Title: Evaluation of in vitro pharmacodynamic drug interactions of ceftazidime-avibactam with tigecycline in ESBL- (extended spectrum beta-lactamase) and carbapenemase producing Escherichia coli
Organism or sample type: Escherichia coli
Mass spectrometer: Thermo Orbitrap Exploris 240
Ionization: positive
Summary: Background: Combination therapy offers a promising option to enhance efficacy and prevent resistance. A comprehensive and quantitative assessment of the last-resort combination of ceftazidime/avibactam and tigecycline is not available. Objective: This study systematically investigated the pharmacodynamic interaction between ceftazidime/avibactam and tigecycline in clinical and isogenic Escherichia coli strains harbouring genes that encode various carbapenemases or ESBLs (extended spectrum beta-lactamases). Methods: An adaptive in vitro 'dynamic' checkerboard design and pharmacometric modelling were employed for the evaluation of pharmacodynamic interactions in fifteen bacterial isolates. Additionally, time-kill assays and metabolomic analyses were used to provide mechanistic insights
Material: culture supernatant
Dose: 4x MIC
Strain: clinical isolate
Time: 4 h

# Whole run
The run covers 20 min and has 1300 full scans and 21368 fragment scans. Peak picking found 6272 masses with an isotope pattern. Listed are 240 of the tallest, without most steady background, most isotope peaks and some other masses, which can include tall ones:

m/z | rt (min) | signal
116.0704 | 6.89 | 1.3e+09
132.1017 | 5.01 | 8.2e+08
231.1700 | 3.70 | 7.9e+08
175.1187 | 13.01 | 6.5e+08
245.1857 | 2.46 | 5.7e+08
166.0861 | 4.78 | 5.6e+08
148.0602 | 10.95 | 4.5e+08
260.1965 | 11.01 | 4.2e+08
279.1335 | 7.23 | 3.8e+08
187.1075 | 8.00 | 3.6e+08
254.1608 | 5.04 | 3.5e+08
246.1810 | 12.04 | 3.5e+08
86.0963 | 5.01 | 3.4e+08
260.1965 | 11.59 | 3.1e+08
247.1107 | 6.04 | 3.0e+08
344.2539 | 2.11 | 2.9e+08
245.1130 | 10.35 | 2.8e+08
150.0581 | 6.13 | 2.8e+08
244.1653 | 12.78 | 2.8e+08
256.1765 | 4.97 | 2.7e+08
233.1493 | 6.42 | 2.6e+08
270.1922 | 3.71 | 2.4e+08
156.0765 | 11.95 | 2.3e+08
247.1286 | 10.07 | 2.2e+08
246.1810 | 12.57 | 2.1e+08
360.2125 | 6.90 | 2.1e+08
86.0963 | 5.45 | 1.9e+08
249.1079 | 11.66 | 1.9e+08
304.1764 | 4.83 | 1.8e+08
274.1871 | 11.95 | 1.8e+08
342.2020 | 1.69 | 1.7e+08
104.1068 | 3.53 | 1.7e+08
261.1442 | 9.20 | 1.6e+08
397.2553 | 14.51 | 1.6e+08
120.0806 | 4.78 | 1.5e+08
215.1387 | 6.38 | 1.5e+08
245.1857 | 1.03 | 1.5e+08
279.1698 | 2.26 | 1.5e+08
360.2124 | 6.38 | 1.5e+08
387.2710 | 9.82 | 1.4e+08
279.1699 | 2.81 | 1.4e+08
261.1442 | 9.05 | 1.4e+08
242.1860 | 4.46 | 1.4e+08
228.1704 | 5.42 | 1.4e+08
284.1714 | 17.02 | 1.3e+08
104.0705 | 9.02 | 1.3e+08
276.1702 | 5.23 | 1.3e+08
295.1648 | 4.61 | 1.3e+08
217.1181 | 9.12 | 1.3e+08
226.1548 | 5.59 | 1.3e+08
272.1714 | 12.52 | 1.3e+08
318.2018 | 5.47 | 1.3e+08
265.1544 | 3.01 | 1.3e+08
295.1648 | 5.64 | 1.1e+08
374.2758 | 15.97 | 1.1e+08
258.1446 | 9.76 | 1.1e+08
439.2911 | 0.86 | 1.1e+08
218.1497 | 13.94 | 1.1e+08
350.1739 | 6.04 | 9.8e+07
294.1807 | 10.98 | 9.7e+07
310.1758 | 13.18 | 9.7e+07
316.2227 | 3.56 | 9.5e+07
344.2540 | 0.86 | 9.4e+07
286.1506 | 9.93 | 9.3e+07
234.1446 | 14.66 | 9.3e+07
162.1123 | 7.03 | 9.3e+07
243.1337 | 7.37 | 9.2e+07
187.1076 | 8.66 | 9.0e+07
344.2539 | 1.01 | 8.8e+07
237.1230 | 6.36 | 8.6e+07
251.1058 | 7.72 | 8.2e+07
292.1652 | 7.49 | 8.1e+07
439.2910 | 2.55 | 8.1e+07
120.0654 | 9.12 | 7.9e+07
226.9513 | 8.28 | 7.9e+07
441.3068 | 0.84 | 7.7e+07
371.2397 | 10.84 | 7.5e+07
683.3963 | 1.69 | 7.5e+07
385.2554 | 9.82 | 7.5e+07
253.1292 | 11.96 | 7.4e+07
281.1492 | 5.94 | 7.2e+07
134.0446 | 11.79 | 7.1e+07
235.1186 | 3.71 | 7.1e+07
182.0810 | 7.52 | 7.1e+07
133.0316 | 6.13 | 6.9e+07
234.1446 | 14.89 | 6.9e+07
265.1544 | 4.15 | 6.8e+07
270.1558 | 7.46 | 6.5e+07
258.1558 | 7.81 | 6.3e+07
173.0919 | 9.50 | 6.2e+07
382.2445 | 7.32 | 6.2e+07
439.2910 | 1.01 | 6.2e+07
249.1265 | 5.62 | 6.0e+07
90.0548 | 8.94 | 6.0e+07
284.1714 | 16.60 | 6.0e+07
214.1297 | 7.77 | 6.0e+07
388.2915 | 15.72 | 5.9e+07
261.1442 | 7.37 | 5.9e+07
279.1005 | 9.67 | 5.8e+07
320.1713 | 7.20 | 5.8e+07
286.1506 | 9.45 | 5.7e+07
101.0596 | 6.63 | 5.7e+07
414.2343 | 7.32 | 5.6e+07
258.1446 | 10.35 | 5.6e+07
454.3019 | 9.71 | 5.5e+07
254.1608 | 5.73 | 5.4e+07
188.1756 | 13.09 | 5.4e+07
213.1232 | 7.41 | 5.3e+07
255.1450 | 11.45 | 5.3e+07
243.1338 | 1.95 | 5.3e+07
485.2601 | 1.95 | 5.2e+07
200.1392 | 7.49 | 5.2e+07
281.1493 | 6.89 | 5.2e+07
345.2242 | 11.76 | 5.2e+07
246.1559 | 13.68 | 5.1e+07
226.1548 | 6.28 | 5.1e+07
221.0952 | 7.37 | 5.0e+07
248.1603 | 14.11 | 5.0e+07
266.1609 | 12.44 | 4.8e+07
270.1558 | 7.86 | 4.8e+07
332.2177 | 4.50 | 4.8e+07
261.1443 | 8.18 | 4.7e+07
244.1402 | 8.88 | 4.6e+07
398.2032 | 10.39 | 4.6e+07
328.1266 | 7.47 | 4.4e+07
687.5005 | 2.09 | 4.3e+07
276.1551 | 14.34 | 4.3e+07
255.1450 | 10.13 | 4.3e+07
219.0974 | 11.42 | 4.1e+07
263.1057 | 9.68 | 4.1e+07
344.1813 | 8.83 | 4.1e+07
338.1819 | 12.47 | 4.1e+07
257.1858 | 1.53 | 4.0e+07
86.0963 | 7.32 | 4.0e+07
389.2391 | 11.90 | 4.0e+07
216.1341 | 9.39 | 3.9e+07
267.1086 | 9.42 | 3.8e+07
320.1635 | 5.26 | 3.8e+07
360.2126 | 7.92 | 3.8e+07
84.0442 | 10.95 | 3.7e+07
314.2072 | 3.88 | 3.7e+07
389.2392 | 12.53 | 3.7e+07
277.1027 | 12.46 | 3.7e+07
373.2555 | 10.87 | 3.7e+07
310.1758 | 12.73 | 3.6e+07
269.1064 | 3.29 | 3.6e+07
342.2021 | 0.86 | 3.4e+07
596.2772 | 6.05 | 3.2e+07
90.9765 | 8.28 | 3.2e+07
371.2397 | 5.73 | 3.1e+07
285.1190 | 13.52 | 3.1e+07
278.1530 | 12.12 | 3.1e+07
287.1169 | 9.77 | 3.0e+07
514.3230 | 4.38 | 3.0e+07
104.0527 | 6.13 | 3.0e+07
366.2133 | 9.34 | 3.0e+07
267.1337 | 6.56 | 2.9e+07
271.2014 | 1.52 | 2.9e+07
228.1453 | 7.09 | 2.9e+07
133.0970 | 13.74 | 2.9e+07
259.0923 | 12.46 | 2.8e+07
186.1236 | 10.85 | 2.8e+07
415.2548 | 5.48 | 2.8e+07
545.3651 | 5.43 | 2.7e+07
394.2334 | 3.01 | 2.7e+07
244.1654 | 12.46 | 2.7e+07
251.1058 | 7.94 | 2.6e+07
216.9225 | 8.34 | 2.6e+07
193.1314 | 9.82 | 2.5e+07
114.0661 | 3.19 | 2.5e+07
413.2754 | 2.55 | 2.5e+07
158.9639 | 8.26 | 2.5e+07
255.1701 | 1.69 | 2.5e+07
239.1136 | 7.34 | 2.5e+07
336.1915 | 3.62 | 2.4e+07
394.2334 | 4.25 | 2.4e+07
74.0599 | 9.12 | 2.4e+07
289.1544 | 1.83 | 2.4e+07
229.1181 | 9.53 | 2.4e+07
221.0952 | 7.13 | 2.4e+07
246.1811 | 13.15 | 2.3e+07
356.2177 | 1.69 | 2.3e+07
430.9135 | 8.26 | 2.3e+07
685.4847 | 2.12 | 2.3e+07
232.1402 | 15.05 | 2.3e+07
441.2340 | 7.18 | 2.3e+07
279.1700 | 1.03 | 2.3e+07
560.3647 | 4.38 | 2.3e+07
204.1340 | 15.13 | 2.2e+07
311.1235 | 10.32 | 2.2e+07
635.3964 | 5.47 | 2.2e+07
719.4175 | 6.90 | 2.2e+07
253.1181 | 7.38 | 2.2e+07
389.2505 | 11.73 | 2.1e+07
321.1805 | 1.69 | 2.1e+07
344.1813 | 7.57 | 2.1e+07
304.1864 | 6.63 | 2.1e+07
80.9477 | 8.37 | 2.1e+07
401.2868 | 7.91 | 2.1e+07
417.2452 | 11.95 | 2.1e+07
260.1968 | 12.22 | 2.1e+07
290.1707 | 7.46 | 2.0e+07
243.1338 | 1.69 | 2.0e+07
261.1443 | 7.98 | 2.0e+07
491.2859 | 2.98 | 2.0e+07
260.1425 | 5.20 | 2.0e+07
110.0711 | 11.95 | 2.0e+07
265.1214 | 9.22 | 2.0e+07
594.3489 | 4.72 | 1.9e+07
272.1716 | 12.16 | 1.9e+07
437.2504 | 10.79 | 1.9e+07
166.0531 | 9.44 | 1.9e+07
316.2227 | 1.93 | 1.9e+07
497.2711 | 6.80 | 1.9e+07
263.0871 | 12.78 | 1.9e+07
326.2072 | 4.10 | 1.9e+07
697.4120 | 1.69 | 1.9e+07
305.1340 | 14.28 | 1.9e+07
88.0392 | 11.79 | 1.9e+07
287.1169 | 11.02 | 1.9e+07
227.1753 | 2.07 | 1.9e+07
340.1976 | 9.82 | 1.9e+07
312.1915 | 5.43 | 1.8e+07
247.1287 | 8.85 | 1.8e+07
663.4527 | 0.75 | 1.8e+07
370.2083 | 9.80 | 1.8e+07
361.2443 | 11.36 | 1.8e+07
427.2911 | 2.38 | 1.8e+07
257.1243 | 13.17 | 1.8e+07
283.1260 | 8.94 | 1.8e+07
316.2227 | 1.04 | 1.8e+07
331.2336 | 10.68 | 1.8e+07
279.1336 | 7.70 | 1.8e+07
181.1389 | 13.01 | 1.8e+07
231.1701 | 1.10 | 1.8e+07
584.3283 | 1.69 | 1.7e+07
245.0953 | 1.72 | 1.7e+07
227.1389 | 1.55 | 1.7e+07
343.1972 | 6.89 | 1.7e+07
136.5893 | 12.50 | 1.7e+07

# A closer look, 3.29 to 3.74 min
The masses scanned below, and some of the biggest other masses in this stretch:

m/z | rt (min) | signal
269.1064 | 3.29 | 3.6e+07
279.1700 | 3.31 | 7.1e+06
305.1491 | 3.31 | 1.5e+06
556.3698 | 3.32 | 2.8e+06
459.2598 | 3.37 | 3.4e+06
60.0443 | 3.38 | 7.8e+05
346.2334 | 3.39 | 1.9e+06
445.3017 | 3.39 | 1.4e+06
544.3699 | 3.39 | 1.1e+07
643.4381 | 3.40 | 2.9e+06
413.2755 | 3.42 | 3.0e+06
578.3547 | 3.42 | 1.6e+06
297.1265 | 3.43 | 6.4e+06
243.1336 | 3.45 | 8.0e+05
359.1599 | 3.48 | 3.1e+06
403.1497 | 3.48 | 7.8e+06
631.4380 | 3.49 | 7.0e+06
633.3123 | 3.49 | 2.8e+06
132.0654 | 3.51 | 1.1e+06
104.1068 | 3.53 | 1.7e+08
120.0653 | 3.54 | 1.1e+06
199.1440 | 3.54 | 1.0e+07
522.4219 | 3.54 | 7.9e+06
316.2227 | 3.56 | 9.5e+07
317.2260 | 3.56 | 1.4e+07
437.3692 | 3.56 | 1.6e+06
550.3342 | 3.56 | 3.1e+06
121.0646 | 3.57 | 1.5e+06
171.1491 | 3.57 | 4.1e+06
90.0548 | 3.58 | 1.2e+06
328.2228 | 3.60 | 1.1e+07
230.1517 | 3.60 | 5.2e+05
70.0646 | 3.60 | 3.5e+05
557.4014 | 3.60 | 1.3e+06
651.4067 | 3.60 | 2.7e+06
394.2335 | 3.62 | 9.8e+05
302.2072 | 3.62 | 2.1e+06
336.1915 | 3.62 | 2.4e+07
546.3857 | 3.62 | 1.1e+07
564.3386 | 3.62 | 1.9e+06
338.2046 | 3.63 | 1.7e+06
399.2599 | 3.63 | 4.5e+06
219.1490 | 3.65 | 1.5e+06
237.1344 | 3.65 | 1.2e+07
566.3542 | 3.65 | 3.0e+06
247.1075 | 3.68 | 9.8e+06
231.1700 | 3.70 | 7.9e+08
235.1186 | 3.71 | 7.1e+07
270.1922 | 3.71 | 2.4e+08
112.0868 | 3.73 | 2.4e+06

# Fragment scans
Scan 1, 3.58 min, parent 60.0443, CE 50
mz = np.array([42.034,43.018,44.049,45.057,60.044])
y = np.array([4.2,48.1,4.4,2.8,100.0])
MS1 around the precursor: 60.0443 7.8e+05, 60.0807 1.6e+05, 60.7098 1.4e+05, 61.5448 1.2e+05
Ion formula C2H6NO+; adduct and structure open.
Peak assignments: 42.034 C2H4N+; 43.018 C2H3O+; 60.044 C2H6NO+ precursor

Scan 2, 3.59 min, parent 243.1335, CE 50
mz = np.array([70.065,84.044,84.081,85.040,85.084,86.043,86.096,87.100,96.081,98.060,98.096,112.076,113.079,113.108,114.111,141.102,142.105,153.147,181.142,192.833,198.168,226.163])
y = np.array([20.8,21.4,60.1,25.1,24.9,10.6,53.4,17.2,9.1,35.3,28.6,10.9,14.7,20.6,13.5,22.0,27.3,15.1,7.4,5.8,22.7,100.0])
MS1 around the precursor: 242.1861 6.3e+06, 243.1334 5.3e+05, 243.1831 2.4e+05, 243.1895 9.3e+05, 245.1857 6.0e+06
Likely formula C11H18N2O4 ([M+H]+, ion C11H19N2O4+). Likely class: Carboxylic acids and derivatives. The spectrum may be mixed.
Peak assignments: 70.065 C4H8N+; 84.044 C4H6NO+; 84.081 C5H10N+; 85.040 C3H5N2O+; 86.096 C5H12N+; 96.081 C6H10N+; 98.060 C5H8NO+; 98.096 C6H12N+; 112.076 C6H10NO+; 113.108 C6H13N2+; 141.102 C7H13N2O+

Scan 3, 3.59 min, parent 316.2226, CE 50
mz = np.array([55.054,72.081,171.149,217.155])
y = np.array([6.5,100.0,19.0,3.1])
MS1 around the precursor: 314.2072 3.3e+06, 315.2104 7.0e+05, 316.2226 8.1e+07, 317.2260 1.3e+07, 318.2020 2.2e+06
[M+H]+ of C15H29N3O4; probably CC(C)C(N)C(=O)NC(C(=O)NC(C(=O)O)C(C)C)C(C)C or a near isomer. Likely class: Polypeptides.
Peak assignments: 55.054 C4H7+; 72.081 C4H10N+; 171.149 C9H19N2O+

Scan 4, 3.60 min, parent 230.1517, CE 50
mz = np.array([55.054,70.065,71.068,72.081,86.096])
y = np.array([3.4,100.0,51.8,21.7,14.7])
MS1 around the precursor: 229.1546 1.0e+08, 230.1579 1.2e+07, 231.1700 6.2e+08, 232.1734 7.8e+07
Fragments with one fitting formula: 86.096 C5H12N+, 72.081 C4H10N+, 70.065 C4H8N+. No confident formula. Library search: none. The spectrum may be mixed.

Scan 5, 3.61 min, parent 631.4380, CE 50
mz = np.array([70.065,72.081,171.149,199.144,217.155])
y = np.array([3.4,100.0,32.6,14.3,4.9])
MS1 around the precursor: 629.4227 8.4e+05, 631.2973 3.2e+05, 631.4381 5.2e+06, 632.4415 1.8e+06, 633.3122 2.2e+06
Elutes with scan 3, and the two masses fit one molecule, C15H29N3O4, as [M+H]+ there and [2M+H]+ here. So this ion is probably C30H59N6O8+.
Peak assignments: 72.081 C4H10N+; 171.149 C9H19N2O+; 199.144 C10H19N2O2+; 217.155 C10H21N2O3+

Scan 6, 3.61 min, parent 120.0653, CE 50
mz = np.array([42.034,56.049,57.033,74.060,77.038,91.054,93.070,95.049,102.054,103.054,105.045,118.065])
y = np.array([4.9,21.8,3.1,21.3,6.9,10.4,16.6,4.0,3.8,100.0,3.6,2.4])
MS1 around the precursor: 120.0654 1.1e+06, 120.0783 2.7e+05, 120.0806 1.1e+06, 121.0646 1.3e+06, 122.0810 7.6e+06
Ion formula C4H10NO3+; adduct and structure open. The spectrum may be mixed.

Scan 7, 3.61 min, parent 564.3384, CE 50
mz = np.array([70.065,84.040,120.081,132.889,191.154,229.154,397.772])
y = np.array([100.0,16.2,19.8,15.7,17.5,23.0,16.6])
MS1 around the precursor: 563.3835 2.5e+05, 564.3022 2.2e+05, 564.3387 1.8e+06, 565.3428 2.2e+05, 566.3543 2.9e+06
Fragments with one fitting formula: 120.081 C8H10N+, 70.065 C4H8N+. No confident formula. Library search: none.

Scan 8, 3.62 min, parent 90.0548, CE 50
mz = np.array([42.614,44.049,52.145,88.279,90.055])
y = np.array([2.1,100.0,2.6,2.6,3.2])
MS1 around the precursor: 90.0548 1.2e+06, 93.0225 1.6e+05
Likely formula C3H7NO2 ([M+H]+, ion C3H8NO2+). This scan alone may not settle the call.
Peak assignments: 44.049 C2H6N+; 90.055 C3H8NO2+ precursor
Candidates for C3H7NO2 [M+H]+, with the chance of each: Alanine, CC(N)C(=O)O 0.31; Sarcosine, CNCC(=O)O 0.03; not listed 0.66

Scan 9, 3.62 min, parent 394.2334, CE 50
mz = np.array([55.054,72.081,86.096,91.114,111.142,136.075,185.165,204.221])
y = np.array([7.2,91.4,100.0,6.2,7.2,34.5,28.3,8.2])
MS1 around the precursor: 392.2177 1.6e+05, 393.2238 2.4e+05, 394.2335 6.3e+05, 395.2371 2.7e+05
Tentatively Leu-Val-Tyr, CC(C)CC(N)C(=O)NC(C(=O)NC(Cc1ccc(O)cc1)C(=O)O)C(C)C or a related isomer (C20H31N3O5, [M+H]+). Likely class: Polypeptides.
Peak assignments: 55.054 C4H7+; 72.081 C4H10N+; 86.096 C5H12N+; 136.075 C8H10NO+; 185.165 C10H21N2O+
Candidates for C20H31N3O5 [M+H]+, with the chance of each: Leu-Val-Tyr, CC(C)CC(N)C(=O)NC(C(=O)NC(Cc1ccc(O)cc1)C(=O)O)C(C)C 0.41; Ile-Val-Tyr, CCC(C)C(N)C(=O)NC(C(=O)NC(Cc1ccc(O)cc1)C(=O)O)C(C)C 0.12; not listed 0.47

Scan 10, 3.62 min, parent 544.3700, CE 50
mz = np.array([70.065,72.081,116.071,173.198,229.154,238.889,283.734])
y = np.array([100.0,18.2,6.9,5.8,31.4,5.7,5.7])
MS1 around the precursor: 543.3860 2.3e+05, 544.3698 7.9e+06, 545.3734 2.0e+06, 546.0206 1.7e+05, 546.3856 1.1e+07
Fragments with one fitting formula: 116.071 C5H10NO2+, 72.081 C4H10N+, 70.065 C4H8N+. No confident formula. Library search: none.

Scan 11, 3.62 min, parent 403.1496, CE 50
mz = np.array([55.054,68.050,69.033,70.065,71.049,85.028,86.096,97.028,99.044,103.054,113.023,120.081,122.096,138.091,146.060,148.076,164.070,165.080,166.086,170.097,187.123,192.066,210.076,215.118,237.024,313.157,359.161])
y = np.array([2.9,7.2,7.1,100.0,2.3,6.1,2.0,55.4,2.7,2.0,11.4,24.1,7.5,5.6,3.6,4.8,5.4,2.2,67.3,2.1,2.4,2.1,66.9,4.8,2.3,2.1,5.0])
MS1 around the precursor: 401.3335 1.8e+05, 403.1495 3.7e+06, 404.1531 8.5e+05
Best ion formula, uncertain: C20H23N2O7+.
Peak assignments: 68.050 C4H6N+; 69.033 C4H5O+; 70.065 C4H8N+; 85.028 C4H5O2+; 97.028 C5H5O2+; 113.023 C5H5O3+; 120.081 C8H10N+; 122.096 C8H12N+; 138.091 C8H12NO+; 148.076 C9H10NO+; 164.070 C9H10NO2+; 166.086 C9H12NO2+; 210.076 C10H12NO4+; 215.118 C13H15N2O+; 359.161 C19H23N2O5+

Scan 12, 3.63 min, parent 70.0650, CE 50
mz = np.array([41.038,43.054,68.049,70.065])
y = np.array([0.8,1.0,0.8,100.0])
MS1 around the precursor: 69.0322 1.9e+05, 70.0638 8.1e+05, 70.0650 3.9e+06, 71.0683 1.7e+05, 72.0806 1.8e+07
Ion formula C4H8N+; adduct and structure open.
Peak assignments: 41.038 C3H5+; 43.054 C3H7+; 70.065 C4H8N+ precursor

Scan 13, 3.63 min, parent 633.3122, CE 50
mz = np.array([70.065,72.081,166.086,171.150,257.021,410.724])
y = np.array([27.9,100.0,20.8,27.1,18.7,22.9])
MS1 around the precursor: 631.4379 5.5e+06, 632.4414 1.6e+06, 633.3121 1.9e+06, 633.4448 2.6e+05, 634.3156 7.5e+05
Fragments with one fitting formula: 72.081 C4H10N+, 70.065 C4H8N+. No confident formula. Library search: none.

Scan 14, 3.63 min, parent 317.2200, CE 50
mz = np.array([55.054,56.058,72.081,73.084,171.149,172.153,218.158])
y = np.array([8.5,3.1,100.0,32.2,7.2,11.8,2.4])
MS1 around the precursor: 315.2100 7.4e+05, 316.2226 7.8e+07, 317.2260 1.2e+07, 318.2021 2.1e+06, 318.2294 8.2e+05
Fragments with one fitting formula: 171.149 C9H19N2O+, 72.081 C4H10N+, 55.054 C4H7+. No confident formula. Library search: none. The spectrum may be mixed.

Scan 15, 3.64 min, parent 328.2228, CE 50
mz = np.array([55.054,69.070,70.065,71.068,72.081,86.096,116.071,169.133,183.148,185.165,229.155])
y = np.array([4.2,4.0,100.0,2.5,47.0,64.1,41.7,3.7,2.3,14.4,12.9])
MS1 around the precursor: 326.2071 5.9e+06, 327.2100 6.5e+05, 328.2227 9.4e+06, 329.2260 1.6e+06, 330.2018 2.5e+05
Likely formula C16H29N3O4 ([M+H]+, ion C16H30N3O4+). Likely class: Carboxylic acids and derivatives.
Peak assignments: 55.054 C4H7+; 70.065 C4H8N+; 72.081 C4H10N+; 86.096 C5H12N+; 116.071 C5H10NO2+; 185.165 C10H21N2O+; 229.155 C11H21N2O3+
Candidates for C16H29N3O4 [M+H]+, with the chance of each: Ile-Val-Pro, CCC(C)C(N)C(=O)NC(C(=O)N1CCCC1C(=O)O)C(C)C 0.14; Leu-Val-Pro, CC(C)CC(N)C(=O)NC(C(=O)N1CCCC1C(=O)O)C(C)C 0.06; Val-Ile-Pro, CCC(C)C(NC(=O)C(N)C(C)C)C(=O)N1CCCC1C(=O)O 0.06; not listed 0.74

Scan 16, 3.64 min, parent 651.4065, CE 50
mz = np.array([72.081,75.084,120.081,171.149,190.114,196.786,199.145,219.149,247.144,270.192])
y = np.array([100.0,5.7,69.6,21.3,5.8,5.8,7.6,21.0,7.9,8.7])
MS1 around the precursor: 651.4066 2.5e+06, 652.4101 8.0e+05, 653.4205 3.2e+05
Likely formula C16H27N3O4 ([2M+H]+, ion C32H55N6O8+). Another ion of the same compound would help confirm this.
Peak assignments: 72.081 C4H10N+; 120.081 C8H10N+; 171.149 C9H19N2O+; 199.145 C10H19N2O2+; 219.149 C13H19N2O+; 247.144 C14H19N2O2+; 270.192 C12H24N5O2+

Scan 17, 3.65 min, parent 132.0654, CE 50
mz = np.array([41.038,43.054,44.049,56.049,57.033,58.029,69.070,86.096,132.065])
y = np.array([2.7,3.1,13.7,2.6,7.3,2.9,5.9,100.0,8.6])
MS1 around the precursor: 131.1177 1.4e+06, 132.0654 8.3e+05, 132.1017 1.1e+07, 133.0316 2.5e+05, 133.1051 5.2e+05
Ion formula C5H10NO3+; adduct and structure open. Much of the strong signal is not assigned to this ion. The spectrum may be mixed.

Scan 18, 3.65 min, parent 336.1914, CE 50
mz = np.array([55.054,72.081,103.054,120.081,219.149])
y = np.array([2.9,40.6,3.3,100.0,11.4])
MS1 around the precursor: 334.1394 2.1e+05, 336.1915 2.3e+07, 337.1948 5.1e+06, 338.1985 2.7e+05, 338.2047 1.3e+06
Likely formula C17H25N3O4 ([M+H]+, ion C17H26N3O4+).
Peak assignments: 72.081 C4H10N+; 120.081 C8H10N+; 219.149 C13H19N2O+

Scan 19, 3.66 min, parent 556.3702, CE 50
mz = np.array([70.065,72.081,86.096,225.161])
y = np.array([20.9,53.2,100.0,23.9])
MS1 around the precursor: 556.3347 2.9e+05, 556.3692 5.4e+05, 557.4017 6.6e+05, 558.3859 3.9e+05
Best ion formula, uncertain: C27H50N5O7+. This scan alone may not settle the call.
Peak assignments: 70.065 C4H8N+; 72.081 C4H10N+; 86.096 C5H12N+; 225.161 C12H21N2O2+

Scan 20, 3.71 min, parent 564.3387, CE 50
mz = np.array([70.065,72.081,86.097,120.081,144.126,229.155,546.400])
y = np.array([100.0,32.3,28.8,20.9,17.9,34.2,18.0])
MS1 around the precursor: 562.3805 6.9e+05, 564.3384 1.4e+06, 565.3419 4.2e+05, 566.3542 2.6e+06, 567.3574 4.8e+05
Fragments with one fitting formula: 120.081 C8H10N+, 72.081 C4H10N+, 70.065 C4H8N+. No confident formula. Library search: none.

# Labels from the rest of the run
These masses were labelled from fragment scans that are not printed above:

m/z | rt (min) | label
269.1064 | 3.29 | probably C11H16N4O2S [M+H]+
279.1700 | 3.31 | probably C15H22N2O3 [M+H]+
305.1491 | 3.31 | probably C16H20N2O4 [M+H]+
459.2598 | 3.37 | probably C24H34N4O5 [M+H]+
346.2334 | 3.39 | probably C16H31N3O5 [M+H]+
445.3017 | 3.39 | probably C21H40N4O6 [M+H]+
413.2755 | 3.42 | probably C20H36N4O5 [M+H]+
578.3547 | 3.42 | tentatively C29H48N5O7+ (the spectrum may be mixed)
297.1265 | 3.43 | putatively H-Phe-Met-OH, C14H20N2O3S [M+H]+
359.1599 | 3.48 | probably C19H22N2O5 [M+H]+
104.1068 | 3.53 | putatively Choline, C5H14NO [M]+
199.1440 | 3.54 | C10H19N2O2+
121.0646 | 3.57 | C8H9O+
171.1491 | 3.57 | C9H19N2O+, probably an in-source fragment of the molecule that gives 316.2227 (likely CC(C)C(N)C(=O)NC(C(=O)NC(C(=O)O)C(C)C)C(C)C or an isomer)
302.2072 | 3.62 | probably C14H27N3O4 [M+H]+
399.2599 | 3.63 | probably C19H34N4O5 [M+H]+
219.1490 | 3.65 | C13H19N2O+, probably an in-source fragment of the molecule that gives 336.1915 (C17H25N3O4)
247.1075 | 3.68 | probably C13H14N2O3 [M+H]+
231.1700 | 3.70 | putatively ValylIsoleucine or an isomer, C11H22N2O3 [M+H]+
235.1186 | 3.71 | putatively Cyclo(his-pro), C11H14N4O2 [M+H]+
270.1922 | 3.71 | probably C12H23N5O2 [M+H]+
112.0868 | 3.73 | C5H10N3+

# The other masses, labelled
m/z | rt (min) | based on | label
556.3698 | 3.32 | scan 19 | tentatively C27H50N5O7+
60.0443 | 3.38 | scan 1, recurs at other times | C2H6NO+ (perhaps background, or a peak's tail)
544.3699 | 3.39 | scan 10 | not assigned
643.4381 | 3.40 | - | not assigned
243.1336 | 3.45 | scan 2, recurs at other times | probably C11H18N2O4 [M+H]+ (the spectrum may be mixed) (perhaps background, or a peak's tail)
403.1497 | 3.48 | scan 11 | tentatively C20H23N2O7+
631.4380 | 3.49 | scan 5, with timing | probably [2M+H]+ of the molecule that gives 316.2227 (likely CC(C)C(N)C(=O)NC(C(=O)NC(C(=O)O)C(C)C)C(C)C or an isomer)
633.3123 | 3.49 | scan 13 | not assigned
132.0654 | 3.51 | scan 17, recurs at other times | probably C5H10NO3+ (the spectrum may be mixed) (perhaps background, or a peak's tail)
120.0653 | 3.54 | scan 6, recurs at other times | probably C4H10NO3+ (the spectrum may be mixed) (perhaps background, or a peak's tail)
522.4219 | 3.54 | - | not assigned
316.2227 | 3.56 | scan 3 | likely CC(C)C(N)C(=O)NC(C(=O)NC(C(=O)O)C(C)C)C(C)C or an isomer, C15H29N3O4 [M+H]+
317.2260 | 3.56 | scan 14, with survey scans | probably an isotope peak of 316.2227
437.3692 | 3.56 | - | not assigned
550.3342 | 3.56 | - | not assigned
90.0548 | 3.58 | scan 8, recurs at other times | probably C3H7NO2 [M+H]+ (perhaps background, or a peak's tail)
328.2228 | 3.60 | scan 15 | probably C16H29N3O4 [M+H]+
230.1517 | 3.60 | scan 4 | not assigned
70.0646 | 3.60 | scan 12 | C4H8N+
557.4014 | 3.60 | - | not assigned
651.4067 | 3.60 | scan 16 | probably C16H27N3O4 [2M+H]+
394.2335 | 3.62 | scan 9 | tentatively Leu-Val-Tyr or an isomer, C20H31N3O5 [M+H]+
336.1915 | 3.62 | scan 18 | probably C17H25N3O4 [M+H]+
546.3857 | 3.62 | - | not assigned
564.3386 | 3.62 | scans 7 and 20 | not assigned
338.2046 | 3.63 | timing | probably [M+Na]+ of the molecule that gives 316.2227 (likely CC(C)C(N)C(=O)NC(C(=O)NC(C(=O)O)C(C)C)C(C)C or an isomer)
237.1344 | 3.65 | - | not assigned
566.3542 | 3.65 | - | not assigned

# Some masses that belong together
- At 3.56 min, 4 masses probably come from one molecule, likely CC(C)C(N)C(=O)NC(C(=O)NC(C(=O)O)C(C)C)C(C)C or an isomer (C15H29N3O4): 316.2227 [M+H]+, 338.2046 [M+Na]+, 631.4380 [2M+H]+ and 171.1491 fragment.
- At 3.62 min, 2 masses probably come from one molecule, C17H25N3O4: 336.1915 [M+H]+ and 219.1490 fragment.